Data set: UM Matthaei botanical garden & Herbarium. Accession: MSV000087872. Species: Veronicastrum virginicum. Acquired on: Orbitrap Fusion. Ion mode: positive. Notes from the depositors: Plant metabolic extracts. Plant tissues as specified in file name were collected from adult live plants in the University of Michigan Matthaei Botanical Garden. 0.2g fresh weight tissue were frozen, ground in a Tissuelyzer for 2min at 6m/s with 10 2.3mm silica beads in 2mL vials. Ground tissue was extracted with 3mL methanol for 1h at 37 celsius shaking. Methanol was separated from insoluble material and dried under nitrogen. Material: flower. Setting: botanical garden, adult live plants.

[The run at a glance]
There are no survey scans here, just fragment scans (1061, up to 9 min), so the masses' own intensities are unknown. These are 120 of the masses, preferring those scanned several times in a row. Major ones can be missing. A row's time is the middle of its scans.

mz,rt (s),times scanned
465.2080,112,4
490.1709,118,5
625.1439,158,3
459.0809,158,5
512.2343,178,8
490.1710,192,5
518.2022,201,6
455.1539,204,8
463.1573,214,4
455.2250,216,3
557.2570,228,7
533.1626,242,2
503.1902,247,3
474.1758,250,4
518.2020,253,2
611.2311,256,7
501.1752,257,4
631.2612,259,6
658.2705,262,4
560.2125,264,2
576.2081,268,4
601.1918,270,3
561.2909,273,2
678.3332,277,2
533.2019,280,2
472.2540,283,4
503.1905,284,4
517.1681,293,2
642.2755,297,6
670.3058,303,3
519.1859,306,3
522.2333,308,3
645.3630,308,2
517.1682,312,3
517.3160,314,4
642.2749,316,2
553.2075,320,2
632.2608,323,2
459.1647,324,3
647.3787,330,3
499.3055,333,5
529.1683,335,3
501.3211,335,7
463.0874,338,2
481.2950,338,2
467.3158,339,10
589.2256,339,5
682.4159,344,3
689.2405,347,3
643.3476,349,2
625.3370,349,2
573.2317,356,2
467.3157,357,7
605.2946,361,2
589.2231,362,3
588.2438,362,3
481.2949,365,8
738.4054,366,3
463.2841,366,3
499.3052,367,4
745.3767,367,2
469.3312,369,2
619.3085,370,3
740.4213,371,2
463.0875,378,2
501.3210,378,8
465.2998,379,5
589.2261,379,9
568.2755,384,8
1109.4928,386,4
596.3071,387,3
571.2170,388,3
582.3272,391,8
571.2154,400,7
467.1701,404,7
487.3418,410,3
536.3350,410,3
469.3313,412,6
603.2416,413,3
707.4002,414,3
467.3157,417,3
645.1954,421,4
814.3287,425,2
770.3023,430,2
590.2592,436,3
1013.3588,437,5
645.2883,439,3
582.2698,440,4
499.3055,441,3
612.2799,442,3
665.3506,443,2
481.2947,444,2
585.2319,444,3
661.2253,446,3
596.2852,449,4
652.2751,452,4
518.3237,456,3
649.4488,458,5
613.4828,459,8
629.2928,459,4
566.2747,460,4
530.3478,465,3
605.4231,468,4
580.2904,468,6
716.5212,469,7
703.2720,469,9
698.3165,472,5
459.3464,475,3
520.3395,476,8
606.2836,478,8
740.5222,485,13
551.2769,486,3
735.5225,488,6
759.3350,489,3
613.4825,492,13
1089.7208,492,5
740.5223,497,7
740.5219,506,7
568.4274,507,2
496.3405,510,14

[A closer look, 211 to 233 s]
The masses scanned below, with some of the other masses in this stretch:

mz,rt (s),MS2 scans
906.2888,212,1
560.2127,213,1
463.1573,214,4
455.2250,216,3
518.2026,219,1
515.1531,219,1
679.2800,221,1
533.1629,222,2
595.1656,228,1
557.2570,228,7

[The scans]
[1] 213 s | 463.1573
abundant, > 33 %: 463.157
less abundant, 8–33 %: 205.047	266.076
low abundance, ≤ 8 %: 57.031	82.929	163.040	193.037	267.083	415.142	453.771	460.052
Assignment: Fragment formulas: 267.083 C11H16NaO6+, 205.047 C9H10NaO4+, 163.040 C9H7O3+. [M+Na]+ of C21H28O10; best candidate, uncertain: COc1cc(C(O)C(CO)Oc2c(OC)cc(C(O)C(O)CO)cc2OC)ccc1O.
Structure candidates for C21H28O10 [M+Na]+, most likely first:
- 59% COc1cc(C(O)C(CO)Oc2c(OC)cc(C(O)C(O)CO)cc2OC)ccc1O
- 41% none of these

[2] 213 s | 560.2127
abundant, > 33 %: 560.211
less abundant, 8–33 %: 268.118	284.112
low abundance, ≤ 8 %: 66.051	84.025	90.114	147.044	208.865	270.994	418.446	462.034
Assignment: Best ion formula, uncertain: C28H34NO11+. This ion alone may not settle the call.

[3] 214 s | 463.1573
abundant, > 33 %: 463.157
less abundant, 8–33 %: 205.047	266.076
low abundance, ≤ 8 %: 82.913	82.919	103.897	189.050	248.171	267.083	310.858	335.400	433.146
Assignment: [M+Na]+ of C21H28O10; best candidate, uncertain: COc1cc(C(O)C(CO)Oc2c(OC)cc(C(O)C(O)CO)cc2OC)ccc1O.
Structure candidates for C21H28O10 [M+Na]+, most likely first:
- 59% COc1cc(C(O)C(CO)Oc2c(OC)cc(C(O)C(O)CO)cc2OC)ccc1O
- 41% none of these

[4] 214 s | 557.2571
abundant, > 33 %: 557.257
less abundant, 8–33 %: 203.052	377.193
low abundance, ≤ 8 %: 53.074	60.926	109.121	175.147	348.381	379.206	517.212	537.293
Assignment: Likely formula C25H42O12 ([M+Na]+, ion C25H42NaO12+). This ion alone may not settle the call.

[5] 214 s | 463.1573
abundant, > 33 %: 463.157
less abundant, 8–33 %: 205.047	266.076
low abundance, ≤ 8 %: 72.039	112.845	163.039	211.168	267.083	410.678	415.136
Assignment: [M+Na]+ of C21H28O10; best candidate, uncertain: COc1cc(C(O)C(CO)Oc2c(OC)cc(C(O)C(O)CO)cc2OC)ccc1O.
Structure candidates for C21H28O10 [M+Na]+, most likely first:
- 60% COc1cc(C(O)C(CO)Oc2c(OC)cc(C(O)C(O)CO)cc2OC)ccc1O
- 40% none of these

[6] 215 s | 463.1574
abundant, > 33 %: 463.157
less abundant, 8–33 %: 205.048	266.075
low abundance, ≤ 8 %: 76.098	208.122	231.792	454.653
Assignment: Best ion formula, uncertain: C21H28NaO10+.

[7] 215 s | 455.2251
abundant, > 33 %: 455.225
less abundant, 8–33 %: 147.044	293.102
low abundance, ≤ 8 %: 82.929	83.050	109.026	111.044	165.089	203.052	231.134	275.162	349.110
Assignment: Likely formula C21H36O9 ([M+Na]+, ion C21H36NaO9+).
Structure candidates for C21H36O9 [M+Na]+, most likely first:
- 13% CC1C(=O)CC2C1CC(C(C)(C)OC1OC(CO)C(O)C(O)C1O)CCC2(O)CO
- 87% none of these

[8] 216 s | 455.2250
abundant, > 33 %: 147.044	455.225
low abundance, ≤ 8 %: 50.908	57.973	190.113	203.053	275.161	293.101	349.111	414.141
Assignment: Likely formula C21H36O9 ([M+Na]+, ion C21H36NaO9+).
Structure candidates for C21H36O9 [M+Na]+, most likely first:
- 13% CC1C(=O)CC2C1CC(C(C)(C)OC1OC(CO)C(O)C(O)C1O)CCC2(O)CO
- 87% none of these

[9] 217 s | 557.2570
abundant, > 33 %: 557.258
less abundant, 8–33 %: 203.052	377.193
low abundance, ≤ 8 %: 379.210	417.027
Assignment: Composition C25H42NaO12+; not identified further. This scan alone may not settle the call.

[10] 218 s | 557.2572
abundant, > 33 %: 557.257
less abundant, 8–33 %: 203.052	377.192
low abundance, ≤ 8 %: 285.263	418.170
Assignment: Composition C25H42NaO12+; not identified further. This scan alone may not settle the call.

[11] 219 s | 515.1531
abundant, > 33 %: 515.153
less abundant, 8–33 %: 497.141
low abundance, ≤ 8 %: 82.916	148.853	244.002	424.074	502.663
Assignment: Best ion formula, uncertain: C21H32KO12+. This ion alone may not settle the call.

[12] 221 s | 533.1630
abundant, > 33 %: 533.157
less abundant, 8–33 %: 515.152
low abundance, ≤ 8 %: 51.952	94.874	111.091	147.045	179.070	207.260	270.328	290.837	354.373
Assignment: Ranked ion formulas (unconfirmed): C24H30NaO12+, score 0.57. If right, neutral C24H30O12, [M+Na]+. Under C24H30NaO12+: fragment formulas: 515.152 C24H28NaO11+, 179.070 C10H11O3+, 147.045 C9H7O2+. Mass differences fit H2O to 515.152.

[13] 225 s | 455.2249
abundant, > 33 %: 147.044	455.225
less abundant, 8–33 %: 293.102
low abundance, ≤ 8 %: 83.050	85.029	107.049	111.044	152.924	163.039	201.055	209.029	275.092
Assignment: Likely formula C21H36O9 ([M+Na]+, ion C21H36NaO9+). This scan alone may not settle the call.
Structure candidates for C21H36O9 [M+Na]+, most likely first:
- 10% CC1C(=O)CC2C1CC(C(C)(C)OC1OC(CO)C(O)C(O)C1O)CCC2(O)CO
- 90% none of these

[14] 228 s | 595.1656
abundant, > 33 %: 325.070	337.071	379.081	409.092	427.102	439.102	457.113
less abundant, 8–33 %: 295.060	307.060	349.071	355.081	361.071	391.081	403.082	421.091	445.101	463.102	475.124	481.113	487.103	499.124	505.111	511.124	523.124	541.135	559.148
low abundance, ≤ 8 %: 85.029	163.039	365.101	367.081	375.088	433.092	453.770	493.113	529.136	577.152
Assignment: Vicenin 2, C27H30O15, [M+H]+, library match (level 2). SMILES O=c1cc(-c2ccc(O)cc2)oc2c(C3OC(CO)C(O)C(O)C3O)c(O)c(C3OC(CO)C(O)C(O)C3O)c(O)c12

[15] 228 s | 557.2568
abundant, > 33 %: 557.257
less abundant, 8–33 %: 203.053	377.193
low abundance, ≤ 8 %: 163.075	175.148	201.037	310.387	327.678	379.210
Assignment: [M+Na]+ of C25H42O12; a weak lead is CC1=C(C=CC(C)OC2OC(CO)C(O)C(O)C2O)C(C)(C)CC(OC2OC(CO)C(O)C(O)C2O)C1 or something close to it.

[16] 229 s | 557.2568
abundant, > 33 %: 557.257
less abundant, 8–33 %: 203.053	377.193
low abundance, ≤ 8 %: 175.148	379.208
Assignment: [M+Na]+ of C25H42O12; a weak lead is CC1=C(C=CC(C)OC2OC(CO)C(O)C(O)C2O)C(C)(C)CC(OC2OC(CO)C(O)C(O)C2O)C1 or something close to it. Class: Prenol lipids.

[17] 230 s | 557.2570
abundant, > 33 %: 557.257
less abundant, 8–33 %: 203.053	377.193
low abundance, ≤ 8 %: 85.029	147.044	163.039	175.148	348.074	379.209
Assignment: [M+Na]+ of C25H42O12; a weak lead is CC1=C(C=CC(C)OC2OC(CO)C(O)C(O)C2O)C(C)(C)CC(OC2OC(CO)C(O)C(O)C2O)C1 or something close to it.

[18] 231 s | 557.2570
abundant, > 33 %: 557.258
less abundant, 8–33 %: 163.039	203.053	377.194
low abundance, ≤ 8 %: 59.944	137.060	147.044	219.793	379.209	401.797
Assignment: Best ion formula, uncertain: C25H42NaO12+.

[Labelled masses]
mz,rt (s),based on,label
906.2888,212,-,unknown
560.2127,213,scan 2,tentatively C28H34NO11+
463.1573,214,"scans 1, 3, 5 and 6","tentatively COc1cc(C(O)C(CO)Oc2c(OC)cc(C(O)C(O)CO)cc2OC)ccc1O, C21H28O10 [M+Na]+"
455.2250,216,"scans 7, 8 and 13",probably C21H36O9 [M+Na]+
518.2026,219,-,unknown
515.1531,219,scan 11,tentatively C21H32KO12+
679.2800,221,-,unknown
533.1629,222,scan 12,unknown
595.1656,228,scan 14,"putatively Vicenin 2, C27H30O15 [M+H]+"
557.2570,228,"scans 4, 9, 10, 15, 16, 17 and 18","tentatively CC1=C(C=CC(C)OC2OC(CO)C(O)C(O)C2O)C(C)(C)CC(OC2OC(CO)C(O)C(O)C2O)C1 or an isomer, C25H42O12 [M+Na]+"